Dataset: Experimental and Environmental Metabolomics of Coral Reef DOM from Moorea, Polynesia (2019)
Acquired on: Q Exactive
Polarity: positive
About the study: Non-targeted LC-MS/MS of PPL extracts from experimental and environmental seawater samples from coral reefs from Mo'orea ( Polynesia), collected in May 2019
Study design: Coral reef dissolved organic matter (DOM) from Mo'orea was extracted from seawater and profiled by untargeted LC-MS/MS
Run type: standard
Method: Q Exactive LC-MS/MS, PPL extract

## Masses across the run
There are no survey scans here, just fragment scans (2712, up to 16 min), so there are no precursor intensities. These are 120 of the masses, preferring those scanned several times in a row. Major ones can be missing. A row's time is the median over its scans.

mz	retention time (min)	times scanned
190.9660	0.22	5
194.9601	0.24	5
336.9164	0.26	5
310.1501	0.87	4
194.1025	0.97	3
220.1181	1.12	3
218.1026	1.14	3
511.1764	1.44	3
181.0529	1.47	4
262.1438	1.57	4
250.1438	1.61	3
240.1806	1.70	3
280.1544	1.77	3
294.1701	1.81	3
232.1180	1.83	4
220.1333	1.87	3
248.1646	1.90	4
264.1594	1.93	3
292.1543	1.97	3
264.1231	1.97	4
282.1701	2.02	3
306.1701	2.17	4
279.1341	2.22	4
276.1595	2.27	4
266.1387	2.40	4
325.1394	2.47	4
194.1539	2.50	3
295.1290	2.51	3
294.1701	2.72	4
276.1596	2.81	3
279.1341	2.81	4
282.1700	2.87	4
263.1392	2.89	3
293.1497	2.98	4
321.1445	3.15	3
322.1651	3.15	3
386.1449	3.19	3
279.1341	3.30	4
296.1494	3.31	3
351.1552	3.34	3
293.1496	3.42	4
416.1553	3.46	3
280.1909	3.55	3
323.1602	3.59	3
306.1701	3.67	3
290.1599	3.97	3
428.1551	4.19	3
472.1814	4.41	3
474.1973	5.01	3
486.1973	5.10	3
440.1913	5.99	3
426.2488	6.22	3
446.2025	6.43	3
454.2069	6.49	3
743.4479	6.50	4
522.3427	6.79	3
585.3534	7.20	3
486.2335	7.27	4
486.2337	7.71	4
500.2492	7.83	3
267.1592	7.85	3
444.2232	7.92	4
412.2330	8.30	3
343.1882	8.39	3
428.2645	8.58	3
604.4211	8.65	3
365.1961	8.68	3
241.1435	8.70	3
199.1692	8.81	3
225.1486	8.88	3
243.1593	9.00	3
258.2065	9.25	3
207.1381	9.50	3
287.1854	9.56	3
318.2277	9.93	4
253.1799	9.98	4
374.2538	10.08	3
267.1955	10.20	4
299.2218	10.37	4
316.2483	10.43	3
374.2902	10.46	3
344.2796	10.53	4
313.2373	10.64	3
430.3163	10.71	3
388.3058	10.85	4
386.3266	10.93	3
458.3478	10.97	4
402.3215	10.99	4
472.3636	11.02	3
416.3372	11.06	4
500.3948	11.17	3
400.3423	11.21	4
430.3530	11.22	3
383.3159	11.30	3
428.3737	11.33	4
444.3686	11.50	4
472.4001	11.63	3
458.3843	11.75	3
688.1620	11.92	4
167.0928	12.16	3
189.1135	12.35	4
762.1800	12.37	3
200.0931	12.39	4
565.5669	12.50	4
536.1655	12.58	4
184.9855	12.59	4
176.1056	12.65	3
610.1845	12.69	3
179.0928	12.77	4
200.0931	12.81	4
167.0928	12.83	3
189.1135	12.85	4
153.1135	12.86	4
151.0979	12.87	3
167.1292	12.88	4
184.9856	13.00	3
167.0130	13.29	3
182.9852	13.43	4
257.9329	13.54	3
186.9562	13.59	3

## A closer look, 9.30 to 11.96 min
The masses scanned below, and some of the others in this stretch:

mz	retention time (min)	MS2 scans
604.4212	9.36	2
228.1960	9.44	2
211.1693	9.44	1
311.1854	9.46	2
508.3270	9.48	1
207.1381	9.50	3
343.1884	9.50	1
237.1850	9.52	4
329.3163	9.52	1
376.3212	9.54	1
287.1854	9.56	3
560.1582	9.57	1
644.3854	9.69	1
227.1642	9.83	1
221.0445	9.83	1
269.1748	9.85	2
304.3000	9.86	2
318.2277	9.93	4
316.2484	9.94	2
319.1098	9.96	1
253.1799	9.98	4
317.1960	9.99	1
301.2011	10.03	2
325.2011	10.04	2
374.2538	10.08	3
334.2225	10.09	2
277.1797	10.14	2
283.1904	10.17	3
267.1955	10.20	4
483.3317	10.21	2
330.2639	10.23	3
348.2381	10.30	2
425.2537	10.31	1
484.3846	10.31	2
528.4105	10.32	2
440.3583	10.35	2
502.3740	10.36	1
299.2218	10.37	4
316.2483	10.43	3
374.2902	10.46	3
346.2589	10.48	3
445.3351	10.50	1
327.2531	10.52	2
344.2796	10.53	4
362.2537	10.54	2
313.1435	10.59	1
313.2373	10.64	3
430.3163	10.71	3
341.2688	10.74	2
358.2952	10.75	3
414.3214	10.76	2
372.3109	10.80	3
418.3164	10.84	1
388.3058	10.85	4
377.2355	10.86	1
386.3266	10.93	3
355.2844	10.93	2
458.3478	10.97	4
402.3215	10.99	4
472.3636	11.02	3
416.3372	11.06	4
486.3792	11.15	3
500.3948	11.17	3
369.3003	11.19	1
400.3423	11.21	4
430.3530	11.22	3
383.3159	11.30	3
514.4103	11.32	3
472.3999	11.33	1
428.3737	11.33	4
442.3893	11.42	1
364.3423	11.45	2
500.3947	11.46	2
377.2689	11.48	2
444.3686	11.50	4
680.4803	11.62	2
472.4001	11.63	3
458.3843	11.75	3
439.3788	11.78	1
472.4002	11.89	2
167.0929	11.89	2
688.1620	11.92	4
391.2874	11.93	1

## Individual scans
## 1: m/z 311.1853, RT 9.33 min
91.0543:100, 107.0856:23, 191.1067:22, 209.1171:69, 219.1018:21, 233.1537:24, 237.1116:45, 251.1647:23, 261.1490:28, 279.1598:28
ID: The ion is C17H27O5+.
Assigned peaks: 91.0543 = C7H7+; 107.0856 = C8H11+; 191.1067 = C12H15O2+ loss of C5H12O3; 209.1171 = C12H17O3+ loss of C5H10O2; 233.1537 = C15H21O2+ loss of C2H6O3; 237.1116 = C13H17O4+ loss of C4H10O; 251.1647 = C15H23O3+ loss of C2H4O2; 261.1490 = C16H21O3+; 279.1598 = C16H23O4+ loss of CH4O

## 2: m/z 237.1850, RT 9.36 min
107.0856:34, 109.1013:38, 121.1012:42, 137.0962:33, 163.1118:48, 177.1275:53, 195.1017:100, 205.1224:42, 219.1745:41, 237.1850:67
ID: The ion is C15H25O2+.
Assigned peaks: 107.0856 = C8H11+ loss of C7H14O2; 109.1013 = C8H13+ loss of C7H12O2; 121.1012 = C9H13+ loss of C6H12O2; 137.0962 = C9H13O+ loss of C6H12O; 163.1118 = C11H15O+ loss of C4H10O; 177.1275 = C12H17O+ loss of C3H8O; 219.1745 = C15H23O+ loss of H2O; 237.1850 = C15H25O2+ precursor

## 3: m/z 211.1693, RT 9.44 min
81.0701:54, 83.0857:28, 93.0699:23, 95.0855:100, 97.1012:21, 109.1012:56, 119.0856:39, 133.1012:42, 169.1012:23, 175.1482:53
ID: Probably FA 13:1;O, C13H24O3, as [M+H-H2O]+.
Assigned peaks: 81.0701 = C6H9+ loss of C7H14O2; 83.0857 = C6H11+ loss of C7H12O2; 93.0699 = C7H9+ loss of C6H14O2; 95.0855 = C7H11+ loss of C6H12O2; 97.1012 = C7H13+ loss of C6H10O2; 109.1012 = C8H13+ loss of C5H10O2; 133.1012 = C10H13+; 175.1482 = C13H19+ loss of 2 H2O

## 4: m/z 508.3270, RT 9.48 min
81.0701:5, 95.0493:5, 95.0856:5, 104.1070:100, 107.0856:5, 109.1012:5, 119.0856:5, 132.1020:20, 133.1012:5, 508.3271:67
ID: Tentative composition C28H46NO7+. A better scan would help confirm this.
Assigned peaks: 81.0701 = C6H9+; 95.0493 = C6H7O+; 95.0856 = C7H11+; 104.1070 = C5H14NO+; 107.0856 = C8H11+; 109.1012 = C8H13+; 119.0856 = C9H11+; 132.1020 = C6H14NO2+; 133.1012 = C10H13+; 508.3271 = C28H46NO7+ precursor

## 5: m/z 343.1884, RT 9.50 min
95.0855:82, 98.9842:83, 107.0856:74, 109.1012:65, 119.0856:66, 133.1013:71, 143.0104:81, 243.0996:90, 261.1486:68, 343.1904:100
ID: Tentative composition C19H28NaO4+.
Assigned peaks: 95.0855 = C7H11+; 107.0856 = C8H11+; 109.1012 = C8H13+; 119.0856 = C9H11+; 133.1013 = C10H13+; 143.0104 = C7H4NaO2+; 243.0996 = C13H16NaO3+ loss of C6H12O; 261.1486 = C16H21O3+ loss of C3H7NaO; 343.1904 = C19H28NaO4+ precursor

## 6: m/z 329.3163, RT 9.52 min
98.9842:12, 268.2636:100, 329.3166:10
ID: Tentatively N,N-dimethyl-3-(tetradecanoylamino)propan-1-amine oxide, CCCCCCCCCCCCCC(=O)NCCC[N+](C)(C)[O-] or a related isomer (C19H40N2O2, [M+H]+). Class: Fatty Acyls.
Assigned peaks: 268.2636 = C17H34NO+ loss of C2H7NO; 329.3166 = C19H41N2O2+ precursor

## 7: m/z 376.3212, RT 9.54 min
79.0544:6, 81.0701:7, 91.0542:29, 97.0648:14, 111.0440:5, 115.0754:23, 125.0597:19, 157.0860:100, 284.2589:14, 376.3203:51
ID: By mass alone: 157.0860 C8H13O3+, 125.0597 C7H9O2+, 115.0754 C6H11O2+, 111.0440 C6H7O2+, 97.0648 C6H9O+, 91.0542 C7H7+, 81.0701 C6H9+, 79.0544 C6H7+.

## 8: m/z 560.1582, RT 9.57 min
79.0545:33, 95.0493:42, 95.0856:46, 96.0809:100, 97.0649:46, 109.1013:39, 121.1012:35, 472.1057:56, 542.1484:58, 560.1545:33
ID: Losses from the precursor: H2O to 542.1484. Ranked ion formulas (unconfirmed): C21H31NNaO15+, score 0.64; C27H30NO10S+, score 0.20; C18H30N3O17+, score 0.12. If right, neutral C21H31NO15, [M+Na]+. Under C21H31NNaO15+: assigned product ions: 542.1484 C21H29NNaO14+, 472.1057 C17H23NNaO13+, 121.1012 C9H13+, 109.1013 C8H13+, 97.0649 C6H9O+, 96.0809 C6H10N+, 95.0856 C7H11+, 95.0493 C6H7O+, 79.0545 C6H7+.

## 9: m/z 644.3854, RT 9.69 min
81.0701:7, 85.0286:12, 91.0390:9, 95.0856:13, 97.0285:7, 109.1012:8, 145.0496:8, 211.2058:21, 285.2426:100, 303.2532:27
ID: Tentative composition C29H58NO14+.
Assigned peaks: 81.0701 = C6H9+; 85.0286 = C4H5O2+; 91.0390 = C3H7O3+; 95.0856 = C7H11+; 97.0285 = C5H5O2+; 109.1012 = C8H13+; 145.0496 = C6H9O4+; 211.2058 = C14H27O+; 285.2426 = C17H33O3+; 303.2532 = C17H35O4+

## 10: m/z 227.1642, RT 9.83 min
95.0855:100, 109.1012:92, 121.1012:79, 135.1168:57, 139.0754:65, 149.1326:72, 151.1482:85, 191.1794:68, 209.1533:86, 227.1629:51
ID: Ion C13H23O3+, likely [M+H]+ of C13H22O3; structure open.
Assigned peaks: 95.0855 = C7H11+ loss of C6H12O3; 109.1012 = C8H13+ loss of C5H10O3; 121.1012 = C9H13+ loss of C4H10O3; 135.1168 = C10H15+ loss of C3H8O3; 139.0754 = C8H11O2+ loss of C5H12O; 149.1326 = C11H17+ loss of C2H6O3; 151.1482 = C11H19+ loss of C2H4O3; 209.1533 = C13H21O2+ loss of H2O; 227.1629 = C13H23O3+ precursor

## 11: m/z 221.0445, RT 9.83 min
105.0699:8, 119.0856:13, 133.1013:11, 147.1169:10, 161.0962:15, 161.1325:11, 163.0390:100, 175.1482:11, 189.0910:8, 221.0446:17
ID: Tentative composition C11H9O5+.
Assigned peaks: 105.0699 = C8H9+ loss of C3O5; 163.0390 = C9H7O3+ loss of C2H2O2; 221.0446 = C11H9O5+ precursor

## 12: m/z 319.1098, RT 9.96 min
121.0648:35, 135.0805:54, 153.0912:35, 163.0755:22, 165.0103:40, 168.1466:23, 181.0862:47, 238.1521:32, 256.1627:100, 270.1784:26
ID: By mass alone: 153.0912 C9H13O2+, 135.0805 C9H11O+, 121.0648 C8H9O+.

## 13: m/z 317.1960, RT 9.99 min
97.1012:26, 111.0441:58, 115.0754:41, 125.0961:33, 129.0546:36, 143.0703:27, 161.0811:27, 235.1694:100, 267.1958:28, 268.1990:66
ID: Ion C16H29O6+, likely [M+H]+ of C16H28O6; structure open.
Assigned peaks: 97.1012 = C7H13+; 111.0441 = C6H7O2+; 115.0754 = C6H11O2+; 125.0961 = C8H13O+ loss of C8H16O5; 129.0546 = C6H9O3+ loss of C10H20O3; 143.0703 = C7H11O3+ loss of C9H18O3; 161.0811 = C7H13O4+ loss of C9H16O2; 235.1694 = C15H23O2+

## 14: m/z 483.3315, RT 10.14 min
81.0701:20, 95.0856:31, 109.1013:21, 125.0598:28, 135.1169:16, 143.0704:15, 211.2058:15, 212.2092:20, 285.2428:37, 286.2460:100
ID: The ion is C27H47O7+. A better scan would help confirm this.
Assigned peaks: 81.0701 = C6H9+; 95.0856 = C7H11+; 109.1013 = C8H13+; 125.0598 = C7H9O2+; 135.1169 = C10H15+; 143.0704 = C7H11O3+; 211.2058 = C14H27O+; 285.2428 = C17H33O3+ loss of C10H14O4

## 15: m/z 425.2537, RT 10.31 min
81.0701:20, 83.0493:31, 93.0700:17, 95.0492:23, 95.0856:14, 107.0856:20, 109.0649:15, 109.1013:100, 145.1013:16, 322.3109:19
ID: Ion C23H37O7+, likely [M+H]+ of C23H36O7; structure open.
Assigned peaks: 81.0701 = C6H9+; 83.0493 = C5H7O+; 93.0700 = C7H9+; 95.0492 = C6H7O+; 95.0856 = C7H11+; 107.0856 = C8H11+; 109.0649 = C7H9O+; 109.1013 = C8H13+; 145.1013 = C11H13+

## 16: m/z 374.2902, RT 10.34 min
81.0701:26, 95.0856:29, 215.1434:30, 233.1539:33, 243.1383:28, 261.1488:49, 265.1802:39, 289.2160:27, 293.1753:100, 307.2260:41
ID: Ion C20H40NO5+, likely [M+NH4]+ of C20H36O5; structure open.

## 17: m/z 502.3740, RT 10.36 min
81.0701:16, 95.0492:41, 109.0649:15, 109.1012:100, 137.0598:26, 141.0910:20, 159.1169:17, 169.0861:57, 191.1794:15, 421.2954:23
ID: Tentative composition C27H52NO7+.
Assigned peaks: 81.0701 = C6H9+; 95.0492 = C6H7O+; 109.0649 = C7H9O+; 109.1012 = C8H13+; 137.0598 = C8H9O2+; 141.0910 = C8H13O2+; 159.1169 = C12H15+; 169.0861 = C9H13O3+; 191.1794 = C14H23+; 421.2954 = C25H41O5+

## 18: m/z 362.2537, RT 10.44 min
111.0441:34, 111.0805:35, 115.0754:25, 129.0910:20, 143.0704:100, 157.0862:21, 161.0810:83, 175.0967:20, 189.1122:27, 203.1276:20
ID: Ion C18H36NO6+, likely [M+NH4]+ of C18H32O6; structure open.
Assigned peaks: 111.0441 = C6H7O2+; 111.0805 = C7H11O+; 115.0754 = C6H11O2+; 129.0910 = C7H13O2+; 143.0704 = C7H11O3+; 157.0862 = C8H13O3+; 161.0810 = C7H13O4+; 175.0967 = C8H15O4+ loss of C10H21NO2; 189.1122 = C9H17O4+ loss of C9H19NO2; 203.1276 = C10H19O4+ loss of C8H17NO2

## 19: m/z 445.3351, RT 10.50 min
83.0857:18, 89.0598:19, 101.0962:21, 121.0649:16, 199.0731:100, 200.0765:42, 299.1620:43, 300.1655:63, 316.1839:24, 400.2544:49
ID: The ion is C24H46NO6+. What was isolated is the M+1 isotope of that ion.

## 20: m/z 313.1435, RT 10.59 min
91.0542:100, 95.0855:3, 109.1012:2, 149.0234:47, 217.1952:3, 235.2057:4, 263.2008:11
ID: Tentatively Benzyl butyl phthalate, CCCCOC(=O)c1ccccc1C(=O)OCc1ccccc1 or a related isomer (C19H20O4, [M+H]+).
Structure candidates for C19H20O4 [M+H]+, most likely first: Benzyl butyl phthalate, CCCCOC(=O)c1ccccc1C(=O)OCc1ccccc1 13%; other 87%
Assigned peaks: 91.0542 = C7H7+; 149.0234 = C8H5O3+ loss of C11H16O

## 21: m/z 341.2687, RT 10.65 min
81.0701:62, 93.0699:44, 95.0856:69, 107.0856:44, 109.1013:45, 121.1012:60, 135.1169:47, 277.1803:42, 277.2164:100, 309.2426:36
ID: Ion C20H37O4+, likely [M+H]+ of C20H36O4; structure open.
Structure candidates for C20H36O4 [M+H]+, most likely first: dimethyl (E)-octadec-9-enedioate, COC(=O)CCCCCCCC=CCCCCCCCC(=O)OC 43%; other 57%
Assigned peaks: 81.0701 = C6H9+; 93.0699 = C7H9+; 95.0856 = C7H11+; 107.0856 = C8H11+; 109.1013 = C8H13+; 121.1012 = C9H13+; 135.1169 = C10H15+; 277.2164 = C18H29O2+; 309.2426 = C19H33O3+ loss of CH4O

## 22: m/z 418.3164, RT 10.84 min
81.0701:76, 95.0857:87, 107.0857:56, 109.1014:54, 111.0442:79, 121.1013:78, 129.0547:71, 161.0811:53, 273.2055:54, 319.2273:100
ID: Ion C22H44NO6+, likely [M+NH4]+ of C22H40O6; structure open.
Assigned peaks: 81.0701 = C6H9+; 95.0857 = C7H11+; 107.0857 = C8H11+; 109.1014 = C8H13+; 111.0442 = C6H7O2+; 121.1013 = C9H13+; 129.0547 = C6H9O3+; 161.0811 = C7H13O4+; 273.2055 = C15H29O4+ loss of C7H15NO2; 319.2273 = C20H31O3+

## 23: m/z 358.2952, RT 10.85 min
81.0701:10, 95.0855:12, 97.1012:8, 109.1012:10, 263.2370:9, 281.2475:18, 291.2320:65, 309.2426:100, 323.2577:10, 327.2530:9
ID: This mass peaks at the same time as that of scan 21, and together they fit one molecule, C20H36O4, as [M+H]+ there and [M+NH4]+ here. That would make the ion C20H40NO4+.
Assigned peaks: 81.0701 = C6H9+; 95.0855 = C7H11+; 97.1012 = C7H13+; 109.1012 = C8H13+; 263.2370 = C18H31O+; 281.2475 = C18H33O2+ loss of C2H7NO2; 291.2320 = C19H31O2+; 309.2426 = C19H33O3+; 323.2577 = C20H35O3+ loss of H2O + NH3; 327.2530 = C19H35O4+ loss of CH5N

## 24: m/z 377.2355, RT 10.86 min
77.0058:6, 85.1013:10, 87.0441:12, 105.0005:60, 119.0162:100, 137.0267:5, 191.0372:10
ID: Ion C19H37O5S+, likely [M+H]+ of C19H36O5S; structure open. Class: Carboxylic acids and derivatives.
Assigned peaks: 77.0058 = C2H5OS+; 85.1013 = C6H13+; 87.0441 = C4H7O2+; 105.0005 = C3H5O2S+; 119.0162 = C4H7O2S+; 137.0267 = C4H9O3S+; 191.0372 = C7H11O4S+ loss of C12H26O

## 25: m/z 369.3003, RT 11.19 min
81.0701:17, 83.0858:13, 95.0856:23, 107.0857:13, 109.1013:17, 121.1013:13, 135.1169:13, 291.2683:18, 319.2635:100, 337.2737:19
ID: Ion C22H41O4+, likely [M+H]+ of C22H40O4; structure open. Class: Fatty Acyls.
Assigned peaks: 81.0701 = C6H9+; 83.0858 = C6H11+; 95.0856 = C7H11+; 107.0857 = C8H11+; 109.1013 = C8H13+; 121.1013 = C9H13+; 135.1169 = C10H15+; 291.2683 = C20H35O+ loss of C2H6O3; 319.2635 = C21H35O2+; 337.2737 = C21H37O3+ loss of CH4O

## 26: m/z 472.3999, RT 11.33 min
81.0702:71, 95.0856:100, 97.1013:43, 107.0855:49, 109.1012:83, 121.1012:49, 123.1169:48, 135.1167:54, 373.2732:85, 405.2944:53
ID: Tentative composition C27H54NO5+.
Assigned peaks: 81.0702 = C6H9+; 95.0856 = C7H11+; 97.1013 = C7H13+; 107.0855 = C8H11+; 109.1012 = C8H13+; 121.1012 = C9H13+; 123.1169 = C9H15+; 135.1167 = C10H15+

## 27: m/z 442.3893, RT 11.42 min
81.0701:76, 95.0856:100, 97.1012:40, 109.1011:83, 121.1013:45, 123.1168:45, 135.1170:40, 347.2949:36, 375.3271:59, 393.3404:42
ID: A weak lead: FA 25:2;O2 methyl ester, C26H48O4, [M+NH4]+.
Assigned peaks: 81.0701 = C6H9+; 95.0856 = C7H11+; 97.1012 = C7H13+; 109.1011 = C8H13+; 121.1013 = C9H13+; 123.1168 = C9H15+; 135.1170 = C10H15+; 347.2949 = C23H39O2+; 375.3271 = C25H43O2+

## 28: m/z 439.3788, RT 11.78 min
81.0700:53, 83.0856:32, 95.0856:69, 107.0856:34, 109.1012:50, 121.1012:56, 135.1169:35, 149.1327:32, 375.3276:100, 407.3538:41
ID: Ion C27H51O4+, likely [M+H]+ of C27H50O4; structure open. Class: Fatty Acyls.
Assigned peaks: 81.0700 = C6H9+; 83.0856 = C6H11+; 95.0856 = C7H11+; 107.0856 = C8H11+; 109.1012 = C8H13+; 121.1012 = C9H13+; 135.1169 = C10H15+; 149.1327 = C11H17+

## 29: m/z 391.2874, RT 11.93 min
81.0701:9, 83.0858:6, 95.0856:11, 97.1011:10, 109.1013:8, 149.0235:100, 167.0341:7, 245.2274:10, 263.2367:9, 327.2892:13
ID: By mass alone: 109.1013 C8H13+, 97.1011 C7H13+, 95.0856 C7H11+, 83.0858 C6H11+, 81.0701 C6H9+. Ranked ion formulas (unconfirmed): C21H43O4S+, score 0.27.

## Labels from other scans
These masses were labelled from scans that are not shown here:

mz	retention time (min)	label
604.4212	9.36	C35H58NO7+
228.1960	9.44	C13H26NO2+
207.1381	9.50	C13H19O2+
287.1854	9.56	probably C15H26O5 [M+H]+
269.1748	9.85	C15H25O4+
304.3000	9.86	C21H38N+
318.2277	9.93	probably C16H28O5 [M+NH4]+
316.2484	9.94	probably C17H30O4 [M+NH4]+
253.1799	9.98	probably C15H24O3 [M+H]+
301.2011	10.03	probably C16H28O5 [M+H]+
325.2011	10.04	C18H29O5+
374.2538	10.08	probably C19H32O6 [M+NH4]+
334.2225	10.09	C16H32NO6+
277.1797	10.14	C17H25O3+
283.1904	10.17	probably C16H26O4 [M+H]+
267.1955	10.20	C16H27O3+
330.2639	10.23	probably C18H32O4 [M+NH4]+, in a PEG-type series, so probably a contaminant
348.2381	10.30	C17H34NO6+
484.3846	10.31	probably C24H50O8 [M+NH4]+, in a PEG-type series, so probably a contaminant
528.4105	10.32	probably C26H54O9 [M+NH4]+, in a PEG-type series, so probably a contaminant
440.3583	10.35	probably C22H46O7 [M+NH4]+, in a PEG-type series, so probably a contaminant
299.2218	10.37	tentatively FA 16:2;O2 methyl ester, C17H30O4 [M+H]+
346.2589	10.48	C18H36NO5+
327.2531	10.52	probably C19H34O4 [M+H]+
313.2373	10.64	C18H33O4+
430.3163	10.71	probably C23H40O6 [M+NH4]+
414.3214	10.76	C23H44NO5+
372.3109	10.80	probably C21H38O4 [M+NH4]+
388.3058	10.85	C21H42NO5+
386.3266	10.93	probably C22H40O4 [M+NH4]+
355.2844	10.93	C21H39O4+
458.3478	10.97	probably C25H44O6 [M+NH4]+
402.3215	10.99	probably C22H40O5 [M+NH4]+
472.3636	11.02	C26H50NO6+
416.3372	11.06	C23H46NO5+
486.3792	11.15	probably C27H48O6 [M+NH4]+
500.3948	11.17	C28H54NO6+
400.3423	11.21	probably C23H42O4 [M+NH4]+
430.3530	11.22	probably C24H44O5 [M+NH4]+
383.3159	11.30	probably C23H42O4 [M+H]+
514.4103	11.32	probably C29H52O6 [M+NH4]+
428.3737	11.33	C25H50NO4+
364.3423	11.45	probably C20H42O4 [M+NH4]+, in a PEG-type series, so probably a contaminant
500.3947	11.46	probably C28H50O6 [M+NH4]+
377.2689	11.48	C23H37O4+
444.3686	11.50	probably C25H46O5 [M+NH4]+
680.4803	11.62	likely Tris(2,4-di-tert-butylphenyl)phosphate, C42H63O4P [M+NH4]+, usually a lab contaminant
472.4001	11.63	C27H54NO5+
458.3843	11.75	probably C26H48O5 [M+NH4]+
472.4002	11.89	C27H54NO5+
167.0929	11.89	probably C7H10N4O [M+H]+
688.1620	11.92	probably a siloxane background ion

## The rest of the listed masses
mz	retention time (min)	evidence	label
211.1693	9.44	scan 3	likely FA 13:1;O, C13H24O3 [M+H-H2O]+
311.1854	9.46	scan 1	C17H27O5+
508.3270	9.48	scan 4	tentatively C28H46NO7+
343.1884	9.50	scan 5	tentatively C19H28NaO4+
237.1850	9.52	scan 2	C15H25O2+
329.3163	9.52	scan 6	tentatively N,N-dimethyl-3-(tetradecanoylamino)propan-1-amine oxide or an isomer, C19H40N2O2 [M+H]+, usually a lab contaminant
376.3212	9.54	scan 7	unlabelled
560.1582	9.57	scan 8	unlabelled
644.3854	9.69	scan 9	tentatively C29H58NO14+
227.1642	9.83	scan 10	probably C13H22O3 [M+H]+
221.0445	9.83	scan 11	tentatively C11H9O5+
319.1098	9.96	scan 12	unlabelled
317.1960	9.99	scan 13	probably C16H28O6 [M+H]+
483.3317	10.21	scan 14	probably C27H47O7+
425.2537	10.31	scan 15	probably C23H36O7 [M+H]+
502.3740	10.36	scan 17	tentatively C27H52NO7+
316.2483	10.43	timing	probably [M+NH4]+ of the molecule that gives 299.2218 (tentatively FA 16:2;O2 methyl ester)
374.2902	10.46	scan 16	probably C20H36O5 [M+NH4]+, in a PEG-type series, so probably a contaminant
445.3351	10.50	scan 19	perhaps an isotope peak of C24H46NO6+
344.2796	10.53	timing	probably [M+NH4]+ of the molecule that gives 327.2531 (C19H34O4)
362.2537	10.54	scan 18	probably C18H32O6 [M+NH4]+
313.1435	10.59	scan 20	tentatively Benzyl butyl phthalate or an isomer, C19H20O4 [M+H]+, usually a lab contaminant
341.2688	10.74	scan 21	probably C20H36O4 [M+H]+
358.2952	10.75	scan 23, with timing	probably [M+NH4]+ of the molecule that gives 341.2688 (C20H36O4)
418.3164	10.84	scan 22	probably C22H40O6 [M+NH4]+, in a PEG-type series, so probably a contaminant
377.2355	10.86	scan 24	probably C19H36O5S [M+H]+
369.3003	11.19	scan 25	probably C22H40O4 [M+H]+
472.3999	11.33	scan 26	tentatively C27H54NO5+
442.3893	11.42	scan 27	tentatively FA 25:2;O2 methyl ester, C26H48O4 [M+NH4]+
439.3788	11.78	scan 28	probably C27H50O4 [M+H]+
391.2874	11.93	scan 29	unlabelled

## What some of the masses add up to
- At 10.37 min, 2 masses probably come from one molecule, tentatively FA 16:2;O2 methyl ester (C17H30O4): 299.2218 [M+H]+ and 316.2483 [M+NH4]+.
- At 10.52 min, 2 masses probably come from one molecule, C19H34O4: 327.2531 [M+H]+ and 344.2796 [M+NH4]+.
- At 10.74 min, 2 masses probably come from one molecule, C20H36O4: 341.2688 [M+H]+ and 358.2952 [M+NH4]+.